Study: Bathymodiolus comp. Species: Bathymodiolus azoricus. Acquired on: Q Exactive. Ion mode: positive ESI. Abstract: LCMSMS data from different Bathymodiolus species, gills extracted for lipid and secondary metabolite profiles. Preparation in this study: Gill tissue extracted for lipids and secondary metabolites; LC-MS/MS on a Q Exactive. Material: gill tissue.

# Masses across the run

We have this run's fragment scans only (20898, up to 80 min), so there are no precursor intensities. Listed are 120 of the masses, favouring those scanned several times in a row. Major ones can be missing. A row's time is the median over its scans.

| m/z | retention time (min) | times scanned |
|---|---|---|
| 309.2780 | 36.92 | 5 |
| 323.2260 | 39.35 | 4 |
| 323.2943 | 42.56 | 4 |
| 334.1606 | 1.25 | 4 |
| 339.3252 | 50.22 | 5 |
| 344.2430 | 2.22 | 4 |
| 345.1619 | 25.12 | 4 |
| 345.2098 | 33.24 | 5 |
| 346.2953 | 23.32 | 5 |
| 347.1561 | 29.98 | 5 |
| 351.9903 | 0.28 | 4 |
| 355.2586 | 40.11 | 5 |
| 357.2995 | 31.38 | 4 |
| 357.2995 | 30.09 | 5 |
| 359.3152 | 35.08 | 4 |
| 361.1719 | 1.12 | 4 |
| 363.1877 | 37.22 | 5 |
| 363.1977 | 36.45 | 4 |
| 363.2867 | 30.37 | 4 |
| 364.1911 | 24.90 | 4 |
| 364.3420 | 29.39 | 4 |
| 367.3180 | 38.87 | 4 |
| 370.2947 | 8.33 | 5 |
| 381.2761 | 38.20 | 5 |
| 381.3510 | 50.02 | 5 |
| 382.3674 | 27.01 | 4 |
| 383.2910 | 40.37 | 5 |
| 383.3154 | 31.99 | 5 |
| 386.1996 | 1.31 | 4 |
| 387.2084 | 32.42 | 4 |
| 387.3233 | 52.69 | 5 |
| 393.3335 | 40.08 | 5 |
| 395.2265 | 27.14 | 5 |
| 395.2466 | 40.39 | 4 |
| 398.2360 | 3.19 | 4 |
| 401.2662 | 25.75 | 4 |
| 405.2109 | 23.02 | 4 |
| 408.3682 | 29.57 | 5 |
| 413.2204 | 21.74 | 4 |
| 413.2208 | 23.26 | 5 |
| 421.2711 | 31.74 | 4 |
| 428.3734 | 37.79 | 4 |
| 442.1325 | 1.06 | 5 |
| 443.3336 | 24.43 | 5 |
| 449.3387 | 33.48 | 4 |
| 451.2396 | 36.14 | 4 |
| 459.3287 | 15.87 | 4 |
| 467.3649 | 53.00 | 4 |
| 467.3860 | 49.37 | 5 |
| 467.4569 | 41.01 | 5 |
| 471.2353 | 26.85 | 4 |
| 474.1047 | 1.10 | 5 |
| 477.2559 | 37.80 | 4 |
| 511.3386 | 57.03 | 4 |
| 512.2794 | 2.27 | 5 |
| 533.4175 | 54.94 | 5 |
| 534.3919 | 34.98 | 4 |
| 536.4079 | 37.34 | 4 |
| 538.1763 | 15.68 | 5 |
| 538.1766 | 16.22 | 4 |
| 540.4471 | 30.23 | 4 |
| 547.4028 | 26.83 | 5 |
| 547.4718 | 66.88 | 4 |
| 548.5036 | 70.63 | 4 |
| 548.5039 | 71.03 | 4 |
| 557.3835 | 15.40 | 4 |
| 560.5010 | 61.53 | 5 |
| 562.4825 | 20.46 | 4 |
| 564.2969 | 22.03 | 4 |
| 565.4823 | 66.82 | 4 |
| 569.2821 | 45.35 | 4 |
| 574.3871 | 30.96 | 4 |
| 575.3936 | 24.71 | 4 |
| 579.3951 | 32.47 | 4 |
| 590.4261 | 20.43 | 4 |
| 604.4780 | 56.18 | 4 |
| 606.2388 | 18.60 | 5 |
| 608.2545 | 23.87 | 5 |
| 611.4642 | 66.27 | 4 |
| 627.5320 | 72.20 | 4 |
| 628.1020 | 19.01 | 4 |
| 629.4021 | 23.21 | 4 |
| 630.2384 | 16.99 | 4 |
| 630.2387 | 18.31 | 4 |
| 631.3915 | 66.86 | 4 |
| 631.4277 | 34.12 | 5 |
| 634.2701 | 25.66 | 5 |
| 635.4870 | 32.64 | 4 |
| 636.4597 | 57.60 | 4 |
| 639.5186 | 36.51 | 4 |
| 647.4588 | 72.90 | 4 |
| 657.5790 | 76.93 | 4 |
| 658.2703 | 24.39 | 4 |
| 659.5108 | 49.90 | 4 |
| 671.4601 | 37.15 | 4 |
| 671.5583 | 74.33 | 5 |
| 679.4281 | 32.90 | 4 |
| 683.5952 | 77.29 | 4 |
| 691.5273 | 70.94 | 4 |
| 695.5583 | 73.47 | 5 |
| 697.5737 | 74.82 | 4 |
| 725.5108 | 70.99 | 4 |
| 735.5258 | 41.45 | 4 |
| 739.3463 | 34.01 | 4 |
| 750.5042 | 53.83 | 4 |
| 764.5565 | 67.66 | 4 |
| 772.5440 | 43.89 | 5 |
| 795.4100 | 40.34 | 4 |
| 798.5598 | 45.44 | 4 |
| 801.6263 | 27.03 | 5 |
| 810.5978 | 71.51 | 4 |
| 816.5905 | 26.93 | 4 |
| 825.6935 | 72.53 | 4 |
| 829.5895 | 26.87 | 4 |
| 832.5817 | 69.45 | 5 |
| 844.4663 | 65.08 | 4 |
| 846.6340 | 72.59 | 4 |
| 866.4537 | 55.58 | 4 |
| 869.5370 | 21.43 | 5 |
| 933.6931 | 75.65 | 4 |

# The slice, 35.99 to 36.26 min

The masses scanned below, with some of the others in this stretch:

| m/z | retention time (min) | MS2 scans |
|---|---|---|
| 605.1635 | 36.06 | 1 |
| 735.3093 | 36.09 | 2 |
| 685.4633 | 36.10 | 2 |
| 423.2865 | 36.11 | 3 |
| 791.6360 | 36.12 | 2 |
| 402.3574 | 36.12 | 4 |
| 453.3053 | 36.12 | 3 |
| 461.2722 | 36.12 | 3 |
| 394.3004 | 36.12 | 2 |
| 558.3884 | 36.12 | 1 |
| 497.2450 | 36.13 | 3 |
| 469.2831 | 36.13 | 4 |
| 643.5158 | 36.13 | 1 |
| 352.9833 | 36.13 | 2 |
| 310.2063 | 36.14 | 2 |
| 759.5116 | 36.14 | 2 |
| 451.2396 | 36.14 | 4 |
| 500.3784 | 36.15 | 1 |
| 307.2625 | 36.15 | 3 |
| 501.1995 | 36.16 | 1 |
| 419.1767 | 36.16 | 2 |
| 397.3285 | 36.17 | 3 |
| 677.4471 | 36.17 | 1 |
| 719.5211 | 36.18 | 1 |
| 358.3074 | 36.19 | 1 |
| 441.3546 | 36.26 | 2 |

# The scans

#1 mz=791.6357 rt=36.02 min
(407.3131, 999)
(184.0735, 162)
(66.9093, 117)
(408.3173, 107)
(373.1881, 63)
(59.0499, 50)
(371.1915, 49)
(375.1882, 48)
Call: Probably MG 20:1, C23H44O4, as [2M+Na]+. This ion alone may not settle the call. (p = 0.76).
Peak assignments:
- m/z 407.3131 C23H44NaO4+
- m/z 59.0499 C3H7O+

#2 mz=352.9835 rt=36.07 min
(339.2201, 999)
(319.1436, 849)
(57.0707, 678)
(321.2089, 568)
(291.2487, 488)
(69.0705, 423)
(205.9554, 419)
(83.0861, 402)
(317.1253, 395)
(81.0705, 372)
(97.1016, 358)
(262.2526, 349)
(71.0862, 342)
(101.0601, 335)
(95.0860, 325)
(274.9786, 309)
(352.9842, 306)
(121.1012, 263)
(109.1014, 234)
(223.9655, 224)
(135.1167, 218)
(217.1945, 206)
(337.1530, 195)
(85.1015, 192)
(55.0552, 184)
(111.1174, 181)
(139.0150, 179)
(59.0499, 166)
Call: Low-mass fragments fit 135.1167 C10H15+, 121.1012 C9H13+, 111.1174 C8H15+, 109.1014 C8H13+, 101.0601 C5H9O2+, 97.1016 C7H13+, 95.0860 C7H11+, 85.1015 C6H13+, 83.0861 C6H11+, 81.0705 C6H9+, 71.0862 C5H11+, 69.0705 C5H9+, 59.0499 C3H7O+, 57.0707 C4H9+. Formula: undetermined. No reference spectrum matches.

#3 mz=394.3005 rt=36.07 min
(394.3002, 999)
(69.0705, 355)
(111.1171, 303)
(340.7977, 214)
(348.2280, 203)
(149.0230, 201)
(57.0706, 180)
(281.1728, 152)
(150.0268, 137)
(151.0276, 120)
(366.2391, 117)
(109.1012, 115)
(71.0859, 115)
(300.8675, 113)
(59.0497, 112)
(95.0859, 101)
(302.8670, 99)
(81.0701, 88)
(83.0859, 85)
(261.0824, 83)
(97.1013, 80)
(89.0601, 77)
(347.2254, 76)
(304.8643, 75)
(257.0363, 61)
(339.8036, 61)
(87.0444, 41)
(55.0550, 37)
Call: Ion C22H42NaO4+, likely [M+Na]+ of C22H42O4; structure open. The selected precursor is its M+1 isotope peak. (p = 0.71)

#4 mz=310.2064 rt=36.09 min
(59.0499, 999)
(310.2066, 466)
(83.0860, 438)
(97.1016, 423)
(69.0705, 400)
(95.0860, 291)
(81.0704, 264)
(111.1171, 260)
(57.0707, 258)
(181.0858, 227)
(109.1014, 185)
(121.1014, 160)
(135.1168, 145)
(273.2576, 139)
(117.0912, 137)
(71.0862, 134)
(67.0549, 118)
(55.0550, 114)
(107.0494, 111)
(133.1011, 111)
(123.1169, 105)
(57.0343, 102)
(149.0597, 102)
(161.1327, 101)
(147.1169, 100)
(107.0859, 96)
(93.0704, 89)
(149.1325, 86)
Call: Low-mass fragments fit 161.1327 C12H17+, 149.1325 C11H17+, 147.1169 C11H15+, 135.1168 C10H15+, 123.1169 C9H15+, 121.1014 C9H13+, 117.0912 C6H13O2+, 111.1171 C8H15+, 109.1014 C8H13+, 107.0859 C8H11+, 107.0494 C7H7O+, 97.1016 C7H13+, 95.0860 C7H11+, 93.0704 C7H9+, 83.0860 C6H11+, 81.0704 C6H9+, 71.0862 C5H11+, 69.0705 C5H9+, 67.0549 C5H7+, 59.0499 C3H7O+, 57.0707 C4H9+, 57.0343 C3H5O+, 55.0550 C4H7+. Formula: undetermined. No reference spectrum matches.

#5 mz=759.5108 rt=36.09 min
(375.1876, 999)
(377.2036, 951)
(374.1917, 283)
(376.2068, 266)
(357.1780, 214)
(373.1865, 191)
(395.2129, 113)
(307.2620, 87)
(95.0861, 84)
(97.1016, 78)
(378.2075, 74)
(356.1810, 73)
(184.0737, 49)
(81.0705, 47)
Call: Low-mass fragments fit 97.1016 C7H13+, 95.0861 C7H11+. Formula: undetermined. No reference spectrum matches.

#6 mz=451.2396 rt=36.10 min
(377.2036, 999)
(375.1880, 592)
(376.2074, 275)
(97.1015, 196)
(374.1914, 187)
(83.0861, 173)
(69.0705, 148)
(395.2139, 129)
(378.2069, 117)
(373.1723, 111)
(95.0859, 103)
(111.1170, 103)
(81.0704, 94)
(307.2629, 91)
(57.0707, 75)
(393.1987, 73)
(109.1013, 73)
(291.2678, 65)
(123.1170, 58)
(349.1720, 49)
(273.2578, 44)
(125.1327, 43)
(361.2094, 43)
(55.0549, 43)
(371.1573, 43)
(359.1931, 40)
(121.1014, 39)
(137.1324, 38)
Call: Low-mass fragments fit 123.1170 C9H15+, 111.1170 C8H15+, 109.1013 C8H13+, 97.1015 C7H13+, 95.0859 C7H11+, 83.0861 C6H11+, 81.0704 C6H9+, 69.0705 C5H9+, 57.0707 C4H9+. Formula: undetermined. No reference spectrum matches.

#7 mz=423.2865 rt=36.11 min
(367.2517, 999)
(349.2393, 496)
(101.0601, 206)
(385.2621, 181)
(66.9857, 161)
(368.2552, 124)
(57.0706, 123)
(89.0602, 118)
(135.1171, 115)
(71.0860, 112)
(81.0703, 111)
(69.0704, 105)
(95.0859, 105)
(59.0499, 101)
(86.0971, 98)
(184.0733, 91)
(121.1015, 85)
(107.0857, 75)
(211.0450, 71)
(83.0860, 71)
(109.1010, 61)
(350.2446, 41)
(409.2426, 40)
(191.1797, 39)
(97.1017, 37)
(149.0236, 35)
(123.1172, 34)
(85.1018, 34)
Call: Elutes with scan 1, and together they fit one molecule, C23H44O4, as [2M+Na]+ there and [M+K]+ here. The ion is then C23H44KO4+.

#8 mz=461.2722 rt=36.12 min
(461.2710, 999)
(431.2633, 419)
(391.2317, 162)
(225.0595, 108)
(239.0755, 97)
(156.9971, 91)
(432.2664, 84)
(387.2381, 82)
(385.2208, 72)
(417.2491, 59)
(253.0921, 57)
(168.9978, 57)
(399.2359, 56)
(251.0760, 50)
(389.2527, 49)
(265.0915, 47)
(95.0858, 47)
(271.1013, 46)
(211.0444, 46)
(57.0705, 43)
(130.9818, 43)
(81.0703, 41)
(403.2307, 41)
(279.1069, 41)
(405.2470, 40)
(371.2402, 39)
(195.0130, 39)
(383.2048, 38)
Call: Ion formula probably C21H42NaO9+. A better scan would help confirm this. (p = 0.81).
Peak assignments:
- m/z 461.2710 C21H42NaO9+ (precursor)
- m/z 431.2633 C20H40NaO8+ (loss of CH2O)
- m/z 405.2470 C18H38NaO8+ (loss of C3H4O)
- m/z 403.2307 C18H36NaO8+ (loss of C3H6O)
- m/z 399.2359 C19H36NaO7+ (loss of C2H6O2)
- m/z 391.2317 C17H36NaO8+ (loss of C4H6O)
- m/z 387.2381 C20H35O7+
- m/z 385.2208 C18H34NaO7+ (loss of C3H8O2)
- m/z 371.2402 C18H36NaO6+ (loss of C3H6O3)
- m/z 279.1069 C9H20NaO8+ (loss of C12H22O)
- m/z 265.0915 C10H17O8+
- m/z 253.0921 C9H17O8+
- m/z 251.0760 C9H15O8+
- m/z 95.0858 C7H11+
- m/z 81.0703 C6H9+
- m/z 57.0705 C4H9+

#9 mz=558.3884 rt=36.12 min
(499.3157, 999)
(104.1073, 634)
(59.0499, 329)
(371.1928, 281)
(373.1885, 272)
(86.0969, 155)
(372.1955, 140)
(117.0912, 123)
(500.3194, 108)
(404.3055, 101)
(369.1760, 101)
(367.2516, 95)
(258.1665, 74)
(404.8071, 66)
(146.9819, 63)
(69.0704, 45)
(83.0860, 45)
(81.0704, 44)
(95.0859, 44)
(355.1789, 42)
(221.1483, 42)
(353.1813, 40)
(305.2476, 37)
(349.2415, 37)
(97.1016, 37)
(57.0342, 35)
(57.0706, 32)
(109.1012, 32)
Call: Ion C28H58NNaO6P+, likely [M+Na]+ of C28H58NO6P; structure open. (p = 0.91). Likely class: Glycerophospholipids.
Peak assignments:
- m/z 499.3157 C25H49NaO6P+ (loss of C3H9N)
- m/z 146.9819 C2H5NaO4P+
- m/z 117.0912 C6H13O2+
- m/z 104.1073 C5H14NO+
- m/z 95.0859 C7H11+
- m/z 86.0969 C5H12N+
- m/z 83.0860 C6H11+
- m/z 81.0704 C6H9+
- m/z 69.0704 C5H9+
- m/z 59.0499 C3H7O+
Ranked candidates for C28H58NO6P [M+Na]+:
- 18% CCCCCCCCCCCCCCCCCCOCC(CP(=O)([O-])OCC[N+](C)(C)C)OC(C)=O
- 13% 1-octadecyl-2-(1E-ethenyl)-glycero-3-phosphocholine, C=COC(COCCCCCCCCCCCCCCCCCC)COP(=O)([O-])OCC[N+](C)(C)C
- 5% CCCCCCC=CCCCCCCCCCCCOCC(COP(=O)([O-])OCC[N+](C)(C)C)OC
- 64% not listed

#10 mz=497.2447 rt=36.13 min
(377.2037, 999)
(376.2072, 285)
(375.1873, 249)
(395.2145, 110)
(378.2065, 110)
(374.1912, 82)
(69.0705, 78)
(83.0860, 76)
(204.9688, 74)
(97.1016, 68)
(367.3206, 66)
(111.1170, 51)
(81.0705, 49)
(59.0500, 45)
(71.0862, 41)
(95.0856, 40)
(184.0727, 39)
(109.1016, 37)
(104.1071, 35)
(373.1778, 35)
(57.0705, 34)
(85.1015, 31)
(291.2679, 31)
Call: Low-mass fragments fit 111.1170 C8H15+, 97.1016 C7H13+, 83.0860 C6H11+, 69.0705 C5H9+. Formula: undetermined. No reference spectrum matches.

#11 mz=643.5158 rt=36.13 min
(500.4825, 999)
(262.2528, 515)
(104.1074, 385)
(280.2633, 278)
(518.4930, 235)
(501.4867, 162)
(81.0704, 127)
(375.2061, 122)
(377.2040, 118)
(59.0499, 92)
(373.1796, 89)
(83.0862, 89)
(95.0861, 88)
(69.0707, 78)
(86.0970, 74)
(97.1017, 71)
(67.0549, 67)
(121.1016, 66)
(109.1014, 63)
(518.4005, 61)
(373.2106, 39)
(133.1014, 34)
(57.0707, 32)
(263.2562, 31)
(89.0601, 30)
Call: Tentatively CCCCCCCCCC=CCCC=CC(O)C(COP(=O)(O)CCN)NC(=O)CCCCCCCCCCCCCCC or a related isomer (C36H71N2O5P, [M+H]+). (p = 0.52). Likely class: Sphingolipids.
Peak assignments:
- m/z 518.4930 C34H64NO2+ (loss of C2H8NO3P)
- m/z 518.4005 C28H57NO5P+ (loss of C8H15N)
- m/z 500.4825 C34H62NO+
- m/z 375.2061 C17H32N2O5P+
- m/z 280.2633 C18H34NO+
- m/z 262.2528 C18H32N+
- m/z 121.1016 C9H13+
- m/z 109.1014 C8H13+
- m/z 104.1074 C5H14NO+
- m/z 97.1017 C7H13+
- m/z 95.0861 C7H11+
- m/z 86.0970 C5H12N+
- m/z 83.0862 C6H11+
- m/z 81.0704 C6H9+
- m/z 69.0707 C5H9+
- m/z 67.0549 C5H7+
- m/z 59.0499 C3H7O+
Ranked candidates for C36H71N2O5P [M+H]+:
- 37% CCCCCCCCCC=CCCC=CC(O)C(COP(=O)(O)CCN)NC(=O)CCCCCCCCCCCCCCC
- 63% not listed

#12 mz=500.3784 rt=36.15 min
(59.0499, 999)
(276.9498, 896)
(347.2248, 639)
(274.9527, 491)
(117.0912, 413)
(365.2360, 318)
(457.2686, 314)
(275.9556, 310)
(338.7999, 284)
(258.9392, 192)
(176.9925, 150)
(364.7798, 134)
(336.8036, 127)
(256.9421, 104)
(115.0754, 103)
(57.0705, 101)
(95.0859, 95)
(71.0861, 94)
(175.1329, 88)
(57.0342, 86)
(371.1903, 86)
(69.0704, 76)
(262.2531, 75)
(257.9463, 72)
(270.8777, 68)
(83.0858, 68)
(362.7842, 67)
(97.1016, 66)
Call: [M+NH4]+ of C24H50O9, probably PPG (8), CC(O)COC(C)COC(C)COC(C)COC(C)COC(C)COC(C)COC(C)CO. Some main peaks are unassigned, so the spectrum may be mixed.

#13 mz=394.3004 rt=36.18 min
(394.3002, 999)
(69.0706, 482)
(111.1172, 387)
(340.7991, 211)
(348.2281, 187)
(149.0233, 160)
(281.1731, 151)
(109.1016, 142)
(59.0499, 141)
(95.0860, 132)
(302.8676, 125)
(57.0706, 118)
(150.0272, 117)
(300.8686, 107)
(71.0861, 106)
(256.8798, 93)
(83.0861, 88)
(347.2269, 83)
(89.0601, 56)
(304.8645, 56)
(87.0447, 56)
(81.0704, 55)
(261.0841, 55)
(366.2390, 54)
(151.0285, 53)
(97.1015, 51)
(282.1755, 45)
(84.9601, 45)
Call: Ion formula probably C22H42NaO4+. The selected precursor is its M+1 isotope peak. (p = 0.72)

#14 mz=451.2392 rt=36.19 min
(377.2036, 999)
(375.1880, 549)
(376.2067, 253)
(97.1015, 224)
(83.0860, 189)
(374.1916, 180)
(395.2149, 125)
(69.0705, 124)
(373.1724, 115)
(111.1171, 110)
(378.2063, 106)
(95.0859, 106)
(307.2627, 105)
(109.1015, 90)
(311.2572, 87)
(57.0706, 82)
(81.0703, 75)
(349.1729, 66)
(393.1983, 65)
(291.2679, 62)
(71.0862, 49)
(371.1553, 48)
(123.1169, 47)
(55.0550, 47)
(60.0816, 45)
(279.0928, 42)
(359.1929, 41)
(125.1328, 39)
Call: Low-mass fragments fit 111.1171 C8H15+, 109.1015 C8H13+, 97.1015 C7H13+, 95.0859 C7H11+, 83.0860 C6H11+, 81.0703 C6H9+, 69.0705 C5H9+, 57.0706 C4H9+. Formula: undetermined. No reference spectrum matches.

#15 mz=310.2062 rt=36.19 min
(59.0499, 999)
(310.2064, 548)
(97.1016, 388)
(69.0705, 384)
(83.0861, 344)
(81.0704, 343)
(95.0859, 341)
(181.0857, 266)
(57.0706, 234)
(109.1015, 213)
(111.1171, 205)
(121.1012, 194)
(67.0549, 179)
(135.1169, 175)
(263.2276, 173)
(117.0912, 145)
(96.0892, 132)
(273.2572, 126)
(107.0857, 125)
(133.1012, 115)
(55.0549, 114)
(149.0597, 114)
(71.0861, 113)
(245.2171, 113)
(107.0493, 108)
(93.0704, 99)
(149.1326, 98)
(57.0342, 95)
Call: Low-mass fragments fit 149.1326 C11H17+, 135.1169 C10H15+, 133.1012 C10H13+, 121.1012 C9H13+, 117.0912 C6H13O2+, 111.1171 C8H15+, 109.1015 C8H13+, 107.0857 C8H11+, 107.0493 C7H7O+, 97.1016 C7H13+, 95.0859 C7H11+, 93.0704 C7H9+, 83.0861 C6H11+, 81.0704 C6H9+, 71.0861 C5H11+, 69.0705 C5H9+, 67.0549 C5H7+, 59.0499 C3H7O+, 57.0706 C4H9+, 57.0342 C3H5O+, 55.0549 C4H7+. Formula: undetermined. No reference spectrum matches.

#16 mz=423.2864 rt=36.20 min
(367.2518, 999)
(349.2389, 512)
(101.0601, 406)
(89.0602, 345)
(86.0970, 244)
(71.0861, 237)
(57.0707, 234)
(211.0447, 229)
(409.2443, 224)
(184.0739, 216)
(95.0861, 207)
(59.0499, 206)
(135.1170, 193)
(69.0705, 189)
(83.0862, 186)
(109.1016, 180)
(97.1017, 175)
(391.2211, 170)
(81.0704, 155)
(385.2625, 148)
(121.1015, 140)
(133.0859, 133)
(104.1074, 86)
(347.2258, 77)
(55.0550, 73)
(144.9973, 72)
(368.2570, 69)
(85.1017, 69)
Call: Comes out with scan 1, and the two masses fit one molecule, C23H44O4, as [2M+Na]+ there and [M+K]+ here. From this scan alone: Low-mass fragments fit 135.1170 C10H15+, 121.1015 C9H13+, 109.1016 C8H13+, 104.1074 C5H14NO+, 101.0601 C5H9O2+, 97.1017 C7H13+, 95.0861 C7H11+, 89.0602 C4H9O2+, 86.0970 C5H12N+, 85.1017 C6H13+, 83.0862 C6H11+, 81.0704 C6H9+, 71.0861 C5H11+, 69.0705 C5H9+, 59.0499 C3H7O+, 57.0707 C4H9+, 55.0550 C4H7+. Possible markers: 89.0602 (polyethylene glycol unit). Formula: undetermined. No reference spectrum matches.

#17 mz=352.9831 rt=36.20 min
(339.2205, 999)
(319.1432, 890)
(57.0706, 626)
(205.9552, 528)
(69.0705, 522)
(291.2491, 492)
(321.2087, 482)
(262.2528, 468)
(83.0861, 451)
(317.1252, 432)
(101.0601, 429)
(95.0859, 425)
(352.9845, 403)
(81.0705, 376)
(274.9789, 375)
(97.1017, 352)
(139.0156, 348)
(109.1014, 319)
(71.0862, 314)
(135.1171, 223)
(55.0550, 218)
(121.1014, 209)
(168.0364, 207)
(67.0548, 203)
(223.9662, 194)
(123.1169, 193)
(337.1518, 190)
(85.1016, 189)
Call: Low-mass fragments fit 135.1171 C10H15+, 123.1169 C9H15+, 121.1014 C9H13+, 109.1014 C8H13+, 101.0601 C5H9O2+, 97.1017 C7H13+, 95.0859 C7H11+, 85.1016 C6H13+, 83.0861 C6H11+, 81.0705 C6H9+, 71.0862 C5H11+, 69.0705 C5H9+, 67.0548 C5H7+, 57.0706 C4H9+, 55.0550 C4H7+. Formula: undetermined. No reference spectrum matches.

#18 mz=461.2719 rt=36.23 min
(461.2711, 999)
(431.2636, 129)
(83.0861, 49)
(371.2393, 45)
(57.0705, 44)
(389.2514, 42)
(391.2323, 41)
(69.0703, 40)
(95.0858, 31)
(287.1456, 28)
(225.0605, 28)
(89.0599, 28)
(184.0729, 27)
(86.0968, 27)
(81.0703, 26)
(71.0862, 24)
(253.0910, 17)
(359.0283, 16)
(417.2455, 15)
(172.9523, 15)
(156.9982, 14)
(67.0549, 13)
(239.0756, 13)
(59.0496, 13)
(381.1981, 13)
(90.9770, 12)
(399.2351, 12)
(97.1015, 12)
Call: Precursor loses CH2O to 431.2636. Low-mass fragments fit 97.1015 C7H13+, 95.0858 C7H11+, 89.0599 C4H9O2+, 86.0968 C5H12N+, 83.0861 C6H11+, 81.0703 C6H9+, 71.0862 C5H11+, 69.0703 C5H9+, 67.0549 C5H7+, 59.0496 C3H7O+, 57.0705 C4H9+. Possible markers: 89.0599 (polyethylene glycol unit). Formula: undetermined. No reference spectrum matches.

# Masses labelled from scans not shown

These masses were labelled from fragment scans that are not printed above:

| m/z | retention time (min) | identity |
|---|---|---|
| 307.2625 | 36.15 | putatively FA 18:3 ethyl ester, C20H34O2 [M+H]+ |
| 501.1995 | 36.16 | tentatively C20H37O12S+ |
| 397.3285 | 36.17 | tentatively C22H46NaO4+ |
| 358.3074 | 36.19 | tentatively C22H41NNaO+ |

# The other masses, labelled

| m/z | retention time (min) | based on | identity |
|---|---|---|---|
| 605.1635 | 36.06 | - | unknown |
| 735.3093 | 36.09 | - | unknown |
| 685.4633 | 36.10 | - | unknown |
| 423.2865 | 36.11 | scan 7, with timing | probably [M+K]+ of the molecule that gives 791.6360 (likely MG 20:1) |
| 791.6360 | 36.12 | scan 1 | likely MG 20:1, C23H44O4 [2M+Na]+ |
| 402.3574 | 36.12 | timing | probably [M+NH4]+ of the molecule that gives 791.6360 (likely MG 20:1) |
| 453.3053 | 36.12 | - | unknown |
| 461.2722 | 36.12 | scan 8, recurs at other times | tentatively C21H42NaO9+ (perhaps background, or a peak's tail) |
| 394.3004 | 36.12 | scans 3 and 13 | perhaps an isotope peak of C22H42NaO4+ |
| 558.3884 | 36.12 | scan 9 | probably C28H58NO6P [M+Na]+ |
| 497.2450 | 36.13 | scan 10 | unknown |
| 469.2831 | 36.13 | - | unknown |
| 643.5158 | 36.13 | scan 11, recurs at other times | tentatively CCCCCCCCCC=CCCC=CC(O)C(COP(=O)(O)CCN)NC(=O)CCCCCCCCCCCCCCC or an isomer, C36H71N2O5P [M+H]+ (perhaps background, or a peak's tail) |
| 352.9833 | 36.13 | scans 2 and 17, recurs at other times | unknown (perhaps background, or a peak's tail) |
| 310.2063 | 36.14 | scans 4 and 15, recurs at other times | unknown (perhaps background, or a peak's tail) |
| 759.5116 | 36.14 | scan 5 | unknown |
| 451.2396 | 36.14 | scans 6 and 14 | unknown |
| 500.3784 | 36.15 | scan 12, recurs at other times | likely PPG (8), C24H50O9 [M+NH4]+ (the spectrum may be mixed), usually a lab contaminant (perhaps background, or a peak's tail) |
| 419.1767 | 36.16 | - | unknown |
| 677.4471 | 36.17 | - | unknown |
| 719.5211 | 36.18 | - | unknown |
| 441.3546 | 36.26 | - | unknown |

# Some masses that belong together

- At 36.12 min, 3 masses probably come from one molecule, likely MG 20:1 (C23H44O4): 791.6360 [2M+Na]+, 402.3574 [M+NH4]+ and 423.2865 [M+K]+.